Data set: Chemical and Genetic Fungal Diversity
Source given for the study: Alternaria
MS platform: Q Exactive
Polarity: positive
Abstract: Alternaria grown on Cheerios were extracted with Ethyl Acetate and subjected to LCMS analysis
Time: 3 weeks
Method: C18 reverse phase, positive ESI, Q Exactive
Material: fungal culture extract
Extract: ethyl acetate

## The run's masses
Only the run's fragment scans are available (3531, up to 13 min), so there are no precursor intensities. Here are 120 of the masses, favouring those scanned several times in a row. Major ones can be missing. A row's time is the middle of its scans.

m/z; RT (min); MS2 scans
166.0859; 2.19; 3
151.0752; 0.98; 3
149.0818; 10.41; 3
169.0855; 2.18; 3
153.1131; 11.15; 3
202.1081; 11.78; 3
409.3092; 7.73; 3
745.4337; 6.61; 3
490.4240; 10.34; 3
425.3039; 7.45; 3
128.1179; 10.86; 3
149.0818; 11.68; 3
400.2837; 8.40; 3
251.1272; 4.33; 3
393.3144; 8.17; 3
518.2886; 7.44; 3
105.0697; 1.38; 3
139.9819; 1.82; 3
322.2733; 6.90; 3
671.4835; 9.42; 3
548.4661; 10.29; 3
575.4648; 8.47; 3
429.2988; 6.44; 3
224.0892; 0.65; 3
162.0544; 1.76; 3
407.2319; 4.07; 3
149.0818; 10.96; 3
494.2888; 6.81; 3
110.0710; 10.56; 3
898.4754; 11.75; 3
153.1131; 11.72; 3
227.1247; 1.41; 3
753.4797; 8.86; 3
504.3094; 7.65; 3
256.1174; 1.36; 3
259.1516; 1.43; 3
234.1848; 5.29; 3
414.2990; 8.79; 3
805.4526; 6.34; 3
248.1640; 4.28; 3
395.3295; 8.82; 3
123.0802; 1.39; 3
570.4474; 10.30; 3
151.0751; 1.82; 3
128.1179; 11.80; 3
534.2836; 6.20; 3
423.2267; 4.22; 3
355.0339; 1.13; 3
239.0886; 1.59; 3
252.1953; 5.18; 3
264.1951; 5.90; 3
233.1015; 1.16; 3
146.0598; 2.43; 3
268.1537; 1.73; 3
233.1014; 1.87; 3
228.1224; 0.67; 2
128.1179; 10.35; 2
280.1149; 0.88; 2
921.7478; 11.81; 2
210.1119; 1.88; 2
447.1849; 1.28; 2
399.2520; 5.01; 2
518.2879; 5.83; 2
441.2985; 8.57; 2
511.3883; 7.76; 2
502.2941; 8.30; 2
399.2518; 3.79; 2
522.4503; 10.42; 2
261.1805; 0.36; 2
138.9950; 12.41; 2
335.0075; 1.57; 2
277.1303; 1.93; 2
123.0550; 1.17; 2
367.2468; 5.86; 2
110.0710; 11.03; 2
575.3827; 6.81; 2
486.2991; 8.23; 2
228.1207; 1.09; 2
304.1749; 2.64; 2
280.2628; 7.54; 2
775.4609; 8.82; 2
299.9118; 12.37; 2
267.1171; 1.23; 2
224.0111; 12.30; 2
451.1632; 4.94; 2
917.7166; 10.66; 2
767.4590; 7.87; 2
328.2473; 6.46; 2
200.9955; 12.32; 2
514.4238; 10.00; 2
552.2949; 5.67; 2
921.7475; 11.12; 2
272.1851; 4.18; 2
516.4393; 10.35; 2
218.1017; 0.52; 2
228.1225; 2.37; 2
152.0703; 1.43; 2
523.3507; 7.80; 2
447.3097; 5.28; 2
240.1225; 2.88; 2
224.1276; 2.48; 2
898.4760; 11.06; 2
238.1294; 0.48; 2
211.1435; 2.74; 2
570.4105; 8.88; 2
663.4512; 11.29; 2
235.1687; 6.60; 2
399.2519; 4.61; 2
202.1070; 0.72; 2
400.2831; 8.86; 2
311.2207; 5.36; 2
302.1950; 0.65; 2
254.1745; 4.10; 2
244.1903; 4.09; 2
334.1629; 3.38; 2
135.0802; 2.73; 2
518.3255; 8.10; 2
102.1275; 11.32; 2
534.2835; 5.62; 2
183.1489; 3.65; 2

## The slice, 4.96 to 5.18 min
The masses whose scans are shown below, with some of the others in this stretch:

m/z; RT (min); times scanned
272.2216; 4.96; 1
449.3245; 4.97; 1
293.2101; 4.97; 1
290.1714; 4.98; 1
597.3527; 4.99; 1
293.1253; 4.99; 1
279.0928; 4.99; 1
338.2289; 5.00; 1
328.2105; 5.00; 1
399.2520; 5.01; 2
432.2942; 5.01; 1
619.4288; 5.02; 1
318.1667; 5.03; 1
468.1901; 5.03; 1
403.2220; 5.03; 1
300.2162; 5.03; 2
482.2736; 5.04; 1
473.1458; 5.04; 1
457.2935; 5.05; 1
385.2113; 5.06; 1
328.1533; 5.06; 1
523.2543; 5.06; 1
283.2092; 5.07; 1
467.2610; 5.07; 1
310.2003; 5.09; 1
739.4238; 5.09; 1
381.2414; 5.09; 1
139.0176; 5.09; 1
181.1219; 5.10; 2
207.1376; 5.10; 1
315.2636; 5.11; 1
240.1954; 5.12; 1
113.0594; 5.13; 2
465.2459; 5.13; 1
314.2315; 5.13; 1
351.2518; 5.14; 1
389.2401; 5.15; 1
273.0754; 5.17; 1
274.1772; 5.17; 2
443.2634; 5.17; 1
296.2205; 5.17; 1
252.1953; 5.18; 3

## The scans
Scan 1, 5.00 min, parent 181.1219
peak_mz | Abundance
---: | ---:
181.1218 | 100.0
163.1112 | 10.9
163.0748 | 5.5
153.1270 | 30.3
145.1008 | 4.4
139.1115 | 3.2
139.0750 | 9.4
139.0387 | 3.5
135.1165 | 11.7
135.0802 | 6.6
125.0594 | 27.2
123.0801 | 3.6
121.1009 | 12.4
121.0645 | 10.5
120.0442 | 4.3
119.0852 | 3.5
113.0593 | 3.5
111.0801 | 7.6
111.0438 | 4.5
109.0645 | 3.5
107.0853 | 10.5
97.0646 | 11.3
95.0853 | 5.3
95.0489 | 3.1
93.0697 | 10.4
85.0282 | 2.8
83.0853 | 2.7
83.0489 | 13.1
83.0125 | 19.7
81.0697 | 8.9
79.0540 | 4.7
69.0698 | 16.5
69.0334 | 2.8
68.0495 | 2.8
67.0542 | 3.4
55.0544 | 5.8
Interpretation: Ion formula C11H17O2+; adduct and structure open.
Assigned peaks:
- 55.0544 = C4H7+
- 67.0542 = C5H7+
- 69.0334 = C4H5O+
- 69.0698 = C5H9+
- 79.0540 = C6H7+
- 81.0697 = C6H9+
- 83.0125 = C4H3O2+ (C7H14 lost)
- 83.0489 = C5H7O+ (C6H10O lost)
- 83.0853 = C6H11+ (C5H6O2 lost)
- 85.0282 = C4H5O2+ (C7H12 lost)
- 93.0697 = C7H9+ (C4H8O2 lost)
- 95.0489 = C6H7O+ (C5H10O lost)
- 95.0853 = C7H11+ (C4H6O2 lost)
- 97.0646 = C6H9O+ (C5H8O lost)
- 107.0853 = C8H11+ (C3H6O2 lost)
- 109.0645 = C7H9O+ (C4H8O lost)
- 111.0438 = C6H7O2+ (C5H10 lost)
- 111.0801 = C7H11O+ (C4H6O lost)
- 113.0593 = C6H9O2+ (C5H8 lost)
- 119.0852 = C9H11+ (C2H6O2 lost)
- 121.0645 = C8H9O+ (C3H8O lost)
- 121.1009 = C9H13+ (C2H4O2 lost)
- 123.0801 = C8H11O+ (C3H6O lost)
- 125.0594 = C7H9O2+ (C4H8 lost)
- 135.0802 = C9H11O+ (C2H6O lost)
- 135.1165 = C10H15+ (CH2O2 lost)
- 139.0750 = C8H11O2+ (C3H6 lost)
- 139.1115 = C9H15O+ (C2H2O lost)
- 145.1008 = C11H13+ (2 H2O lost)
- 153.1270 = C10H17O+ (CO lost)
- 163.1112 = C11H15O+ (H2O lost)
- 181.1218 = C11H17O2+ (precursor)

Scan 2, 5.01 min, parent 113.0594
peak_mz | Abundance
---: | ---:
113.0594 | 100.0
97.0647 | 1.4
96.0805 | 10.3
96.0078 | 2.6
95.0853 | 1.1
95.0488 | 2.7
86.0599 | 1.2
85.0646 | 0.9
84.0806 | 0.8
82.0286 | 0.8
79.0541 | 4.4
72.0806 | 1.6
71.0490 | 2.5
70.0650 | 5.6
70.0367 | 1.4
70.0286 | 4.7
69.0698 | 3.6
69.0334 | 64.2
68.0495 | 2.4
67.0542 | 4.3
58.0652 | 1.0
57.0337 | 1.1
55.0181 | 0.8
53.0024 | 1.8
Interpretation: [M+H-H2O]+ of C6H10O3; best candidate, uncertain: (Hydroxyethyl)methacrylate, C=C(C)C(=O)OCCO.
Assigned peaks:
- 67.0542 = C5H7+ (CH2O2 lost)
- 69.0334 = C4H5O+ (C2H4O lost)
- 69.0698 = C5H9+ (CO2 lost)
- 95.0488 = C6H7O+ (H2O lost)
- 113.0594 = C6H9O2+ (precursor)
Structure candidates for C6H10O3 [M+H-H2O]+, most likely first:
- (Hydroxyethyl)methacrylate, C=C(C)C(=O)OCCO (67%)
- none of these (33%)

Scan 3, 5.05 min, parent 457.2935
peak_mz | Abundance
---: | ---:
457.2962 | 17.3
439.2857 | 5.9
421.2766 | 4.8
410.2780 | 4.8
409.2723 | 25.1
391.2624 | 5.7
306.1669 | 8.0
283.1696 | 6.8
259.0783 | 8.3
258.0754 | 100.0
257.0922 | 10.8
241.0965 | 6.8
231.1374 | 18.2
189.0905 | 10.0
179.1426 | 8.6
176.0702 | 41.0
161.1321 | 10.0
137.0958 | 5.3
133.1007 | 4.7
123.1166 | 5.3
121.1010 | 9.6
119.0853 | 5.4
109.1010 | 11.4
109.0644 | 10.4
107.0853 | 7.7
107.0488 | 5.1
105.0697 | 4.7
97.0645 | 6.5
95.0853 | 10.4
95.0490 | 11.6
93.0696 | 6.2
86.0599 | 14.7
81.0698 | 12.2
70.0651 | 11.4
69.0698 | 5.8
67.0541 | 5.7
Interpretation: Low-mass fragments fit 161.1321 C12H17+, 137.0958 C9H13O+, 123.1166 C9H15+, 121.1010 C9H13+, 119.0853 C9H11+, 109.1010 C8H13+, 109.0644 C7H9O+, 107.0853 C8H11+, 107.0488 C7H7O+, 97.0645 C6H9O+, 95.0853 C7H11+, 95.0490 C6H7O+, 93.0696 C7H9+, 86.0599 C4H8NO+, 81.0698 C6H9+, 70.0651 C4H8N+, 69.0698 C5H9+, 67.0541 C5H7+. No formula scored well. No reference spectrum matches.

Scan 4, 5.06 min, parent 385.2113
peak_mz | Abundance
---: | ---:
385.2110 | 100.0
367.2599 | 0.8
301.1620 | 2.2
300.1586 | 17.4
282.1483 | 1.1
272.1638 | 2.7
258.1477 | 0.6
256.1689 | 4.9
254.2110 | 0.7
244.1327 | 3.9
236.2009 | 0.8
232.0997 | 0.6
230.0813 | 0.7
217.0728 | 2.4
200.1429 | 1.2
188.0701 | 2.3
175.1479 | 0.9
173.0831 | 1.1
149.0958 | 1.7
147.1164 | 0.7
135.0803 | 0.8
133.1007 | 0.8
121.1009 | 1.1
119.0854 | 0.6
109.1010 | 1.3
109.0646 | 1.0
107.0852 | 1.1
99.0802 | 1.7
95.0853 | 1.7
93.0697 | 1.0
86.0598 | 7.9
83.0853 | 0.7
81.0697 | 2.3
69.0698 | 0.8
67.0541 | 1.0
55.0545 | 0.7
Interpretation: Best ion formula, uncertain: C22H29N2O4+. This ion alone may not settle the call.
Assigned peaks:
- 55.0545 = C4H7+
- 67.0541 = C5H7+
- 69.0698 = C5H9+
- 81.0697 = C6H9+
- 86.0598 = C4H8NO+
- 93.0697 = C7H9+
- 95.0853 = C7H11+
- 99.0802 = C6H11O+
- 107.0852 = C8H11+
- 109.0646 = C7H9O+
- 109.1010 = C8H13+
- 121.1009 = C9H13+
- 133.1007 = C10H13+
- 135.0803 = C9H11O+
- 147.1164 = C11H15+
- 149.0958 = C10H13O+
- 175.1479 = C13H19+
- 188.0701 = C11H10NO2+
- 200.1429 = C14H18N+
- 217.0728 = C12H11NO3+•
- 230.0813 = C13H12NO3+
- 244.1327 = C15H18NO2+
- 256.1689 = C17H22NO+
- 272.1638 = C17H22NO2+
- 282.1483 = C18H20NO2+
- 300.1586 = C18H22NO3+ (C4H7NO lost)
- 385.2110 = C22H29N2O4+ (precursor)

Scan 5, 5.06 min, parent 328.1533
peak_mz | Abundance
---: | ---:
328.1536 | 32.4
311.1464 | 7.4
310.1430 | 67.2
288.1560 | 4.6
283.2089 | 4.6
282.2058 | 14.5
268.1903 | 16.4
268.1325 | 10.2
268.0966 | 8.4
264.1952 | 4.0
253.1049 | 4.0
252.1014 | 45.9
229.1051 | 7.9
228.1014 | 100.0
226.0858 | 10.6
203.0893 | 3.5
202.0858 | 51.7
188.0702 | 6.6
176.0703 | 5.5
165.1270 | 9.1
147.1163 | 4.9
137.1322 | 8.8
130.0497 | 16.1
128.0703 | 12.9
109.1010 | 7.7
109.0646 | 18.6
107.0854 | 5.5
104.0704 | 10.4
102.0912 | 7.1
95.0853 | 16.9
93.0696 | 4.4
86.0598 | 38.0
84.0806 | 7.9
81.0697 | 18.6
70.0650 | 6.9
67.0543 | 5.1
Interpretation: Ion C19H22NO4+, likely [M+H]+ of C19H21NO4; structure open.
Assigned peaks:
- 67.0543 = C5H7+
- 70.0650 = C4H8N+
- 81.0697 = C6H9+
- 84.0806 = C5H10N+
- 86.0598 = C4H8NO+
- 93.0696 = C7H9+
- 95.0853 = C7H11+
- 102.0912 = C5H12NO+
- 104.0704 = C4H10NO2+
- 107.0854 = C8H11+
- 109.0646 = C7H9O+
- 109.1010 = C8H13+
- 128.0703 = C6H10NO2+
- 130.0497 = C5H8NO3+
- 137.1322 = C10H17+
- 147.1163 = C11H15+
- 165.1270 = C11H17O+
- 176.0703 = C10H10NO2+
- 188.0702 = C11H10NO2+
- 202.0858 = C12H12NO2+
- 226.0858 = C14H12NO2+
- 228.1014 = C14H14NO2+
- 252.1014 = C16H14NO2+ (C3H8O2 lost)
- 268.0966 = C16H14NO3+ (C3H8O lost)
- 268.1325 = C17H18NO2+ (C2H4O2 lost)
- 310.1430 = C19H20NO3+ (H2O lost)
- 328.1536 = C19H22NO4+ (precursor)

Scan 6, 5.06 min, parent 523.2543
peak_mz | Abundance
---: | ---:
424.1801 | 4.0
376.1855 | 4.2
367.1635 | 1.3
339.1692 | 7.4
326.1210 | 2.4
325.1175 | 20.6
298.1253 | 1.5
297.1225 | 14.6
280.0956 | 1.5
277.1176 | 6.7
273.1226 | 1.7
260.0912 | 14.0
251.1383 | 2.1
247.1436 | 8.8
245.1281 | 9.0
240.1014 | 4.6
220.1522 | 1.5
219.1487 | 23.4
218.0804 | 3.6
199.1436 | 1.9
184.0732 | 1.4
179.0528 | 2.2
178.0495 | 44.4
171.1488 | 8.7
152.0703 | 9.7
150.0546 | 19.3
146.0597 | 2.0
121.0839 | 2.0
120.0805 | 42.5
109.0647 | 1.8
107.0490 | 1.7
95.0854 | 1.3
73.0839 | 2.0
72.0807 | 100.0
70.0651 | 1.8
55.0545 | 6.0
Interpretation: Best ion formula, uncertain: C28H35N4O6+.
Assigned peaks:
- 55.0545 = C4H7+
- 72.0807 = C4H10N+
- 120.0805 = C8H10N+
- 150.0546 = C8H8NO2+
- 152.0703 = C8H10NO2+
- 171.1488 = C9H19N2O+
- 178.0495 = C9H8NO3+
- 219.1487 = C13H19N2O+
- 240.1014 = C15H14NO2+
- 245.1281 = C14H17N2O2+
- 247.1436 = C14H19N2O2+
- 260.0912 = C14H14NO4+
- 277.1176 = C14H17N2O4+
- 297.1225 = C17H17N2O3+
- 325.1175 = C18H17N2O4+
- 339.1692 = C20H23N2O3+
- 376.1855 = C19H26N3O5+

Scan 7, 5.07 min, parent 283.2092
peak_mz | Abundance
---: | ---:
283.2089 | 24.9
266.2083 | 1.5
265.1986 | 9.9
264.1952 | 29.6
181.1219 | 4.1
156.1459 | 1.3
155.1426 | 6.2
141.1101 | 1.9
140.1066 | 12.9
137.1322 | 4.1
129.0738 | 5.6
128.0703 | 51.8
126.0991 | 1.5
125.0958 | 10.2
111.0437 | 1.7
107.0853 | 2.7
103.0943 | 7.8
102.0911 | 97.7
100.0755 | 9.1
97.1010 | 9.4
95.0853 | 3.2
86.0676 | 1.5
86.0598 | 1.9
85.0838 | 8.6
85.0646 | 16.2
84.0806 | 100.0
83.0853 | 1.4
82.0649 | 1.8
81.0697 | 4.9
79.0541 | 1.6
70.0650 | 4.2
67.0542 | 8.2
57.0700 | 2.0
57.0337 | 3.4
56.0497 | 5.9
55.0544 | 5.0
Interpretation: Low-mass fragments fit 155.1426 C10H19O+, 125.0958 C8H13O+, 102.0911 C5H12NO+, 100.0755 C5H10NO+, 97.1010 C7H13+, 85.0646 C5H9O+, 84.0806 C5H10N+, 67.0542 C5H7+, 56.0497 C3H6N+. Often a marker: 84.0806 (lysine or pipecolate immonium); isomers are possible. No formula scored well. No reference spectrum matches.

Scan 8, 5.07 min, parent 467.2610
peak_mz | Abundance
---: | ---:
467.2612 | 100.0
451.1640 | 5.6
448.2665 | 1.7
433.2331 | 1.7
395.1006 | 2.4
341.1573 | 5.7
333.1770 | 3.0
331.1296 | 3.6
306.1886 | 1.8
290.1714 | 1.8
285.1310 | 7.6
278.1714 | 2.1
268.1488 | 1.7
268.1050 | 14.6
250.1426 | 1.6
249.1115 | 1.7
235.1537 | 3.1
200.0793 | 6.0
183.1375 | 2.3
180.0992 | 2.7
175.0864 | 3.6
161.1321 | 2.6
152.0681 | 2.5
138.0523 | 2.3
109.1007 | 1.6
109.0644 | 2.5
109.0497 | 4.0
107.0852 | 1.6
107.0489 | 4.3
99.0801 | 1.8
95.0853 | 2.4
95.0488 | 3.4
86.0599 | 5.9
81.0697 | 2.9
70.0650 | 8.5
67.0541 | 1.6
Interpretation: Low-mass fragments fit 161.1321 C12H17+, 109.1007 C8H13+, 109.0644 C7H9O+, 109.0497 C3H9O4+, 107.0852 C8H11+, 107.0489 C7H7O+, 99.0801 C6H11O+, 95.0853 C7H11+, 95.0488 C6H7O+, 86.0599 C4H8NO+, 81.0697 C6H9+, 70.0650 C4H8N+, 67.0541 C5H7+. Often a marker: 70.0650 (proline immonium); isomers are possible. No formula scored well. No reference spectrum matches.

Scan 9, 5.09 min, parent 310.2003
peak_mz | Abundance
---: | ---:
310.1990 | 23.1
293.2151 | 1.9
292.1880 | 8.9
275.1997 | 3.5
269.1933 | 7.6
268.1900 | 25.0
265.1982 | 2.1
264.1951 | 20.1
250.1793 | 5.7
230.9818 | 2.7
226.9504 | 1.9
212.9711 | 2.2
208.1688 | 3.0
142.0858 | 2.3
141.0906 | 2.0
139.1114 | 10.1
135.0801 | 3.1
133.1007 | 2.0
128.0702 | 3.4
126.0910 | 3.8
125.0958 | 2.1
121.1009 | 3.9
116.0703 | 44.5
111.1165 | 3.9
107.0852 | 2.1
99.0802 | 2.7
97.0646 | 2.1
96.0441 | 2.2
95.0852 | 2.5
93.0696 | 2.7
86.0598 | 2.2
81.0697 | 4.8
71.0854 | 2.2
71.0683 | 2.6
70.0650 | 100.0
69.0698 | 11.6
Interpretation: Ion formula C17H28NO4+; adduct and structure open.
Assigned peaks:
- 69.0698 = C5H9+
- 70.0650 = C4H8N+
- 81.0697 = C6H9+
- 116.0703 = C5H10NO2+
- 139.1114 = C9H15O+
- 250.1793 = C15H24NO2+ (C2H4O2 lost)
- 264.1951 = C16H26NO2+ (CH2O2 lost)
- 268.1900 = C15H26NO3+ (C2H2O lost)
- 310.1990 = C17H28NO4+ (precursor)

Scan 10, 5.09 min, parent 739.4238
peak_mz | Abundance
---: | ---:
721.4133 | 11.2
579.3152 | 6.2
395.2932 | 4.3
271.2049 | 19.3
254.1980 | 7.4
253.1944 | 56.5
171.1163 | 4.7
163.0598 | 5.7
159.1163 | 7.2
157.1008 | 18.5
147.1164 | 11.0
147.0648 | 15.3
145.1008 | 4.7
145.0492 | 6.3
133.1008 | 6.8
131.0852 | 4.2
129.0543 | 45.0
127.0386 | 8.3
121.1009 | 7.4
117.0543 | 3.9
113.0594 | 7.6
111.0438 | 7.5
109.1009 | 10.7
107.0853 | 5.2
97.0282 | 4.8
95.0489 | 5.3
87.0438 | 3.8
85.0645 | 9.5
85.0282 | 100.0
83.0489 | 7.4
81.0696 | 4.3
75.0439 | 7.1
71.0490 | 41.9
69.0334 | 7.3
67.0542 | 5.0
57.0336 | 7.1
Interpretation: [M+H]+ of C39H62O13; a weak lead is CC1OC(OC2C(OC3CCC4(C)C(=CCC5C4CCC4(C)C5CC5OC6(CCC(CO)CO6)C(C)C54)C3)OC(CO)C(O)C2O)C(O)C(O)C1O or something close to it. Likely class: Steroids and steroid derivatives.
Assigned peaks:
- 57.0336 = C3H5O+
- 67.0542 = C5H7+
- 69.0334 = C4H5O+
- 71.0490 = C4H7O+
- 75.0439 = C3H7O2+
- 81.0696 = C6H9+
- 83.0489 = C5H7O+
- 85.0282 = C4H5O2+
- 85.0645 = C5H9O+
- 95.0489 = C6H7O+
- 97.0282 = C5H5O2+
- 107.0853 = C8H11+
- 109.1009 = C8H13+
- 111.0438 = C6H7O2+
- 113.0594 = C6H9O2+
- 121.1009 = C9H13+
- 127.0386 = C6H7O3+
- 129.0543 = C6H9O3+
- 131.0852 = C10H11+
- 133.1008 = C10H13+
- 145.0492 = C6H9O4+
- 145.1008 = C11H13+
- 147.0648 = C6H11O4+
- 147.1164 = C11H15+
- 157.1008 = C12H13+
- 159.1163 = C12H15+
- 163.0598 = C6H11O5+
- 171.1163 = C13H15+
- 253.1944 = C19H25+
- 271.2049 = C19H27O+
- 395.2932 = C27H39O2+
- 579.3152 = C31H47O10+
- 721.4133 = C39H61O12+ (H2O lost)

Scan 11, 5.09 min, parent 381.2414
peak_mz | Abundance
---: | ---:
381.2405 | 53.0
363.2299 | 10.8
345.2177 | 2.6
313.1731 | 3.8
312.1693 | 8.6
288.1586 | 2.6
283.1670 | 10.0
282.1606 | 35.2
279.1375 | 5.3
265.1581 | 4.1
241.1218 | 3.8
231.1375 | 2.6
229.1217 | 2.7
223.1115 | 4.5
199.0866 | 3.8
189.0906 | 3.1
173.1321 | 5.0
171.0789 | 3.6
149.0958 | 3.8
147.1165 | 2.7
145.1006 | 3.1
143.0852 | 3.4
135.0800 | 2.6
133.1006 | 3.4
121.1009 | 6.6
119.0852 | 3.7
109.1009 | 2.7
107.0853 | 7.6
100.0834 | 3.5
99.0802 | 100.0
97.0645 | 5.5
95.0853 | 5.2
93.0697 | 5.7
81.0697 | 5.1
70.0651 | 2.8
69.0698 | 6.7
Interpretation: Ion formula C25H33O3+; adduct and structure open.
Assigned peaks:
- 69.0698 = C5H9+
- 81.0697 = C6H9+
- 93.0697 = C7H9+
- 95.0853 = C7H11+
- 97.0645 = C6H9O+
- 99.0802 = C6H11O+
- 107.0853 = C8H11+
- 121.1009 = C9H13+
- 173.1321 = C13H17+
- 223.1115 = C16H15O+
- 265.1581 = C19H21O+
- 279.1375 = C19H19O2+
- 282.1606 = C19H22O2+•
- 363.2299 = C25H31O2+ (H2O lost)
- 381.2405 = C25H33O3+ (precursor)

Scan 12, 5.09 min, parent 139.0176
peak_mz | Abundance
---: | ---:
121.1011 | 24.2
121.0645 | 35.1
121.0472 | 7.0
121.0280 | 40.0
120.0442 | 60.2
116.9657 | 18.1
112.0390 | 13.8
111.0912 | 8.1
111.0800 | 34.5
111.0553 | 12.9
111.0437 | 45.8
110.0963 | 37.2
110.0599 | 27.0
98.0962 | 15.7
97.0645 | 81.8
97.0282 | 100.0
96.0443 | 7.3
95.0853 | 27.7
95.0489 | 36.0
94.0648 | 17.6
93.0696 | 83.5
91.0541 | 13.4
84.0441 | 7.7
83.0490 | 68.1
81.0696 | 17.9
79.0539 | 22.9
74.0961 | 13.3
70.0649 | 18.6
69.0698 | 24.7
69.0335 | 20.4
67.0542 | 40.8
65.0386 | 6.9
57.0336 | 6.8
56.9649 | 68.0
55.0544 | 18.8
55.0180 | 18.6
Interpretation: Probably not a sample metabolite as such: calcium adduct ion, CaC4H7N2O+. This scan alone may not settle the call.

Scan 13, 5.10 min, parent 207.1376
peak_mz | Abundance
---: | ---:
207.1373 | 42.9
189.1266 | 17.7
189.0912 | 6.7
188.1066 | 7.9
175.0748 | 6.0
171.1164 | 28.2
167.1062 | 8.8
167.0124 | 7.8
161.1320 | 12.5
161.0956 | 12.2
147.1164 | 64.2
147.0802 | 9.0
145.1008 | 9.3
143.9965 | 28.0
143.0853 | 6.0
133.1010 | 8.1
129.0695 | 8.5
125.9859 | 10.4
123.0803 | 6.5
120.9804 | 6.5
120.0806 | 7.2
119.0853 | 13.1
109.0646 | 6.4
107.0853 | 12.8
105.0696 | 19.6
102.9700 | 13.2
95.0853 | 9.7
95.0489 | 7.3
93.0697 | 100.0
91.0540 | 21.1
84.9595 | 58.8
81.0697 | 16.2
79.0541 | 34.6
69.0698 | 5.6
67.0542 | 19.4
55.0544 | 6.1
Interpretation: Ion formula C13H19O2+; adduct and structure open.
Assigned peaks:
- 55.0544 = C4H7+
- 67.0542 = C5H7+
- 69.0698 = C5H9+
- 79.0541 = C6H7+
- 81.0697 = C6H9+
- 91.0540 = C7H7+
- 93.0697 = C7H9+
- 95.0489 = C6H7O+
- 95.0853 = C7H11+
- 105.0696 = C8H9+
- 107.0853 = C8H11+
- 109.0646 = C7H9O+ (C6H10O lost)
- 119.0853 = C9H11+ (C4H8O2 lost)
- 123.0803 = C8H11O+ (C5H8O lost)
- 129.0695 = C10H9+
- 133.1010 = C10H13+ (C3H6O2 lost)
- 143.0853 = C11H11+
- 145.1008 = C11H13+ (C2H6O2 lost)
- 147.0802 = C10H11O+ (C3H8O lost)
- 147.1164 = C11H15+ (C2H4O2 lost)
- 161.0956 = C11H13O+ (C2H6O lost)
- 161.1320 = C12H17+ (CH2O2 lost)
- 167.1062 = C10H15O2+ (C3H4 lost)
- 171.1164 = C13H15+ (2 H2O lost)
- 189.1266 = C13H17O+ (H2O lost)
- 207.1373 = C13H19O2+ (precursor)

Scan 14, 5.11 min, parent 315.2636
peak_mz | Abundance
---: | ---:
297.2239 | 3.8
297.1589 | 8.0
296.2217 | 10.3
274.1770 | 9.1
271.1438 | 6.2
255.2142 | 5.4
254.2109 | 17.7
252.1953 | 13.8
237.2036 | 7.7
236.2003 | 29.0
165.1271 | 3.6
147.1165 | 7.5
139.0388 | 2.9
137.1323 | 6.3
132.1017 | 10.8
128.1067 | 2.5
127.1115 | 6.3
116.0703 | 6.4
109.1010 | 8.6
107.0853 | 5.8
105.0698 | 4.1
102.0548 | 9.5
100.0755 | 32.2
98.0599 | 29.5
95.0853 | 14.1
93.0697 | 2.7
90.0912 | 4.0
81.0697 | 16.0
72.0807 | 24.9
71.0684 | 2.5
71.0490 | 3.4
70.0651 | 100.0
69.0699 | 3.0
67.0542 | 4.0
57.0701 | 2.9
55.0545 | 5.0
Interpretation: Low-mass fragments fit 137.1323 C10H17+, 132.1017 C6H14NO2+, 127.1115 C8H15O+, 116.0703 C5H10NO2+, 109.1010 C8H13+, 107.0853 C8H11+, 102.0548 C4H8NO2+, 100.0755 C5H10NO+, 98.0599 C5H8NO+, 95.0853 C7H11+, 81.0697 C6H9+, 72.0807 C4H10N+, 70.0651 C4H8N+, 55.0545 C4H7+. Often a marker: 70.0651 (proline immonium); isomers are possible. Candidate ion formulas, none certain: C17H35N2O3+, score 0.44. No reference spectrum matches.

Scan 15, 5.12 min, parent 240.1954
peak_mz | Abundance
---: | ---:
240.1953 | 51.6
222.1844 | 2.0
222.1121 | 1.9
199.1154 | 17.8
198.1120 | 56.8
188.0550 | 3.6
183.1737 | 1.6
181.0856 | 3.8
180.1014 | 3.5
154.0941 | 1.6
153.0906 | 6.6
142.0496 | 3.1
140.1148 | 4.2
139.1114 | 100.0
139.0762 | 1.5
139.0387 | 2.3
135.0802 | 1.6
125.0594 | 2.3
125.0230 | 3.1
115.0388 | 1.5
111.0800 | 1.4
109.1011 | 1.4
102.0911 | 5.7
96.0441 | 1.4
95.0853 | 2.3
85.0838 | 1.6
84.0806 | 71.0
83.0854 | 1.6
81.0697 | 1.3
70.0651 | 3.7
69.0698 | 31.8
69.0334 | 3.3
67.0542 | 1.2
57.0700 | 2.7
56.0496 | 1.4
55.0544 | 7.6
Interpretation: Ion C14H26NO2+, likely [M+H]+ of C14H25NO2; structure open.
Assigned peaks:
- 55.0544 = C4H7+
- 69.0698 = C5H9+
- 84.0806 = C5H10N+
- 102.0911 = C5H12NO+
- 139.1114 = C9H15O+
- 153.0906 = C9H13O2+ (C5H13N lost)
- 240.1953 = C14H26NO2+ (precursor)

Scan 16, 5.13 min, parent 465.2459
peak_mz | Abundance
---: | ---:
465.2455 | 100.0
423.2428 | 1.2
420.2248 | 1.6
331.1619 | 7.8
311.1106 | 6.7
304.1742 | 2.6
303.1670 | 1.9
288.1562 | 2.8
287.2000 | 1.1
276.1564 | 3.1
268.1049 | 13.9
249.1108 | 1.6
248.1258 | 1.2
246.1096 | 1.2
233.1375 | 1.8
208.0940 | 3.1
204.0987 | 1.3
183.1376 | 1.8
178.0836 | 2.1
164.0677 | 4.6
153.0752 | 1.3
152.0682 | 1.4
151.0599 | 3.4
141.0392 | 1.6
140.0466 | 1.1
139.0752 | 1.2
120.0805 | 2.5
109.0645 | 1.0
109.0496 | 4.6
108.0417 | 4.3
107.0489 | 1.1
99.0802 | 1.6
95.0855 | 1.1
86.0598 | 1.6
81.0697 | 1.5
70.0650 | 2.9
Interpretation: Best ion formula, uncertain: C24H34N4NaO4+.
Assigned peaks:
- 70.0650 = C4H8N+
- 81.0697 = C6H9+
- 86.0598 = C4H8NO+
- 95.0855 = C7H11+
- 99.0802 = C6H11O+
- 107.0489 = C7H7O+
- 108.0417 = C4H7NNaO+
- 109.0496 = C3H9O4+
- 109.0645 = C7H9O+
- 120.0805 = C8H10N+
- 139.0752 = C8H11O2+
- 140.0466 = C8H7NNa+
- 152.0682 = C6H11NNaO2+
- 164.0677 = C7H11NNaO2+
- 178.0836 = C8H13NNaO2+
- 183.1376 = C11H19O2+
- 204.0987 = C10H15NNaO2+
- 208.0940 = C9H15NNaO3+
- 233.1375 = C10H18N4NaO+
- 246.1096 = C12H17NNaO3+
- 248.1258 = C12H19NNaO3+
- 268.1049 = C13H15N3NaO2+
- 276.1564 = C14H23NNaO3+
- 287.2000 = C19H27O2+
- 288.1562 = C15H23NNaO3+
- 303.1670 = C15H24N2NaO3+
- 304.1742 = C15H25N2NaO3+•
- 311.1106 = C14H16N4NaO3+
- 331.1619 = C16H24N2NaO4+
- 420.2248 = C23H31N3NaO3+ (CH3NO lost)
- 465.2455 = C24H34N4NaO4+ (precursor)

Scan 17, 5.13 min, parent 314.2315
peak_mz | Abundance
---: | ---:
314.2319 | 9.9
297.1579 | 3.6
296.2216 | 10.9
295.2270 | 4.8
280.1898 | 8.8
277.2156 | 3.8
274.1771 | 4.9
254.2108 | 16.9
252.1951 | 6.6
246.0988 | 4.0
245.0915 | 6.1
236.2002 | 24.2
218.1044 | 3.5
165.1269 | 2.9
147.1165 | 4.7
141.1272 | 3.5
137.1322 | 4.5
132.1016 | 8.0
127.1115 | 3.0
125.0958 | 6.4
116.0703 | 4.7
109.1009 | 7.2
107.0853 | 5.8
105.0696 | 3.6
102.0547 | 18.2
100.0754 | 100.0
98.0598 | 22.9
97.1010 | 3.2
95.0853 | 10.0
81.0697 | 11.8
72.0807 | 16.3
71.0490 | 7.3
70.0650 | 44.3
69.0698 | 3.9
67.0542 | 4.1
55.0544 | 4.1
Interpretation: Ion formula C17H32NO4+; adduct and structure open.
Assigned peaks:
- 55.0544 = C4H7+
- 67.0542 = C5H7+
- 70.0650 = C4H8N+
- 71.0490 = C4H7O+
- 72.0807 = C4H10N+
- 81.0697 = C6H9+
- 95.0853 = C7H11+
- 98.0598 = C5H8NO+
- 100.0754 = C5H10NO+
- 102.0547 = C4H8NO2+
- 107.0853 = C8H11+
- 109.1009 = C8H13+
- 116.0703 = C5H10NO2+
- 125.0958 = C8H13O+
- 132.1016 = C6H14NO2+
- 137.1322 = C10H17+
- 147.1165 = C11H15+
- 236.2002 = C15H26NO+ (C2H6O3 lost)
- 252.1951 = C15H26NO2+ (C2H6O2 lost)
- 254.2108 = C15H28NO2+ (C2H4O2 lost)
- 280.1898 = C16H26NO3+
- 296.2216 = C17H30NO3+ (H2O lost)
- 314.2319 = C17H32NO4+ (precursor)

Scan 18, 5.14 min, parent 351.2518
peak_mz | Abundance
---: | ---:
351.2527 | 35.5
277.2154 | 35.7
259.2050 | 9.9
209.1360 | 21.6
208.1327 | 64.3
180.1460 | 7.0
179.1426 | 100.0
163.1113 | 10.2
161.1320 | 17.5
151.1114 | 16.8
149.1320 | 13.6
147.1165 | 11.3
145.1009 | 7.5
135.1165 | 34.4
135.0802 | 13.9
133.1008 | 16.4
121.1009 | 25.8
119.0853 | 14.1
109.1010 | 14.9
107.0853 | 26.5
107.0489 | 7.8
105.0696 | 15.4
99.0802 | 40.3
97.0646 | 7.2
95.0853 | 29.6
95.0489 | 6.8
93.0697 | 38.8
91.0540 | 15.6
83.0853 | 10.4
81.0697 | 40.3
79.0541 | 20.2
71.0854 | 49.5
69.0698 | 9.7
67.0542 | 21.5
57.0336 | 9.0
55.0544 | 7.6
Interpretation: Ion formula C21H35O4+; adduct and structure open.
Assigned peaks:
- 55.0544 = C4H7+
- 57.0336 = C3H5O+
- 67.0542 = C5H7+
- 69.0698 = C5H9+
- 71.0854 = C5H11+
- 79.0541 = C6H7+
- 81.0697 = C6H9+
- 83.0853 = C6H11+
- 91.0540 = C7H7+
- 93.0697 = C7H9+
- 95.0489 = C6H7O+
- 95.0853 = C7H11+
- 97.0646 = C6H9O+
- 99.0802 = C6H11O+
- 105.0696 = C8H9+
- 107.0489 = C7H7O+
- 107.0853 = C8H11+
- 109.1010 = C8H13+
- 119.0853 = C9H11+
- 121.1009 = C9H13+
- 133.1008 = C10H13+
- 135.0802 = C9H11O+
- 135.1165 = C10H15+
- 145.1009 = C11H13+
- 147.1165 = C11H15+
- 149.1320 = C11H17+
- 151.1114 = C10H15O+
- 161.1320 = C12H17+
- 163.1113 = C11H15O+
- 179.1426 = C12H19O+
- 259.2050 = C18H27O+ (C3H8O3 lost)
- 277.2154 = C18H29O2+ (C3H6O2 lost)
- 351.2527 = C21H35O4+ (precursor)

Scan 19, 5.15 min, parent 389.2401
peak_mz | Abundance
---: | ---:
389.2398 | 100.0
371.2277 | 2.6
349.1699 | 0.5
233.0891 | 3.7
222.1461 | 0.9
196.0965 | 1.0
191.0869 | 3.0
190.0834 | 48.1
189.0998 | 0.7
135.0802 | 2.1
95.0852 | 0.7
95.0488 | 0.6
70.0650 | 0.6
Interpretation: Ion C20H34N2NaO4+, likely [M+Na]+ of C20H34N2O4; structure open.
Assigned peaks:
- 135.0802 = C9H11O+
- 190.0834 = C9H13NNaO2+
- 233.0891 = C10H14N2NaO3+
- 389.2398 = C20H34N2NaO4+ (precursor)

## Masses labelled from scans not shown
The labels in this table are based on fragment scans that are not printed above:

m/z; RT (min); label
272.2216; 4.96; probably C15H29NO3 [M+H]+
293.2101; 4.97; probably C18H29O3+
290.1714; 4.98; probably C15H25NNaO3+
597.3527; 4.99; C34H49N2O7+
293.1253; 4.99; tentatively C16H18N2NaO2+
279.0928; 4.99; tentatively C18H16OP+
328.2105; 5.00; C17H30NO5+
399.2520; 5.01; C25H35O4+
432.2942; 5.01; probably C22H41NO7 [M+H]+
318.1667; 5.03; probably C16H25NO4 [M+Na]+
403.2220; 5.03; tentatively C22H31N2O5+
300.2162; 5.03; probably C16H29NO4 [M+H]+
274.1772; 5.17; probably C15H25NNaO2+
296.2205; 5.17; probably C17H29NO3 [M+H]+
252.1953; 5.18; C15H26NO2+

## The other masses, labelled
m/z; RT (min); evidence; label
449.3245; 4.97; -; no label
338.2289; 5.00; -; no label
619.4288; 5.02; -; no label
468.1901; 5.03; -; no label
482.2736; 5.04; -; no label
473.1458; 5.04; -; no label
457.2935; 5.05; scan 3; no label
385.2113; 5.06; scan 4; tentatively C22H29N2O4+
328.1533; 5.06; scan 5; probably C19H21NO4 [M+H]+
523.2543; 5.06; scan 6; tentatively C28H35N4O6+
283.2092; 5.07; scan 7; no label
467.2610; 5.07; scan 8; no label
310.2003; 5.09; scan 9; C17H28NO4+
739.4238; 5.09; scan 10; tentatively CC1OC(OC2C(OC3CCC4(C)C(=CCC5C4CCC4(C)C5CC5OC6(CCC(CO)CO6)C(C)C54)C3)OC(CO)C(O)C2O)C(O)C(O)C1O or an isomer, C39H62O13 [M+H]+
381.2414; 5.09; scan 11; C25H33O3+
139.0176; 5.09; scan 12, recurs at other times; probably a calcium adduct ion (perhaps background, or a peak's tail)
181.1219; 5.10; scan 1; C11H17O2+
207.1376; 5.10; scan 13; C13H19O2+
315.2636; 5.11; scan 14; no label
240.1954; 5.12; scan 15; probably C14H25NO2 [M+H]+
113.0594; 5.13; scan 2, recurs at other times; tentatively (Hydroxyethyl)methacrylate, C6H10O3 [M+H-H2O]+, usually a lab contaminant (perhaps background, or a peak's tail)
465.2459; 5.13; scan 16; tentatively C24H34N4NaO4+
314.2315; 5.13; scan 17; C17H32NO4+
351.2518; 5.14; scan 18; C21H35O4+
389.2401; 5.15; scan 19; probably C20H34N2O4 [M+Na]+
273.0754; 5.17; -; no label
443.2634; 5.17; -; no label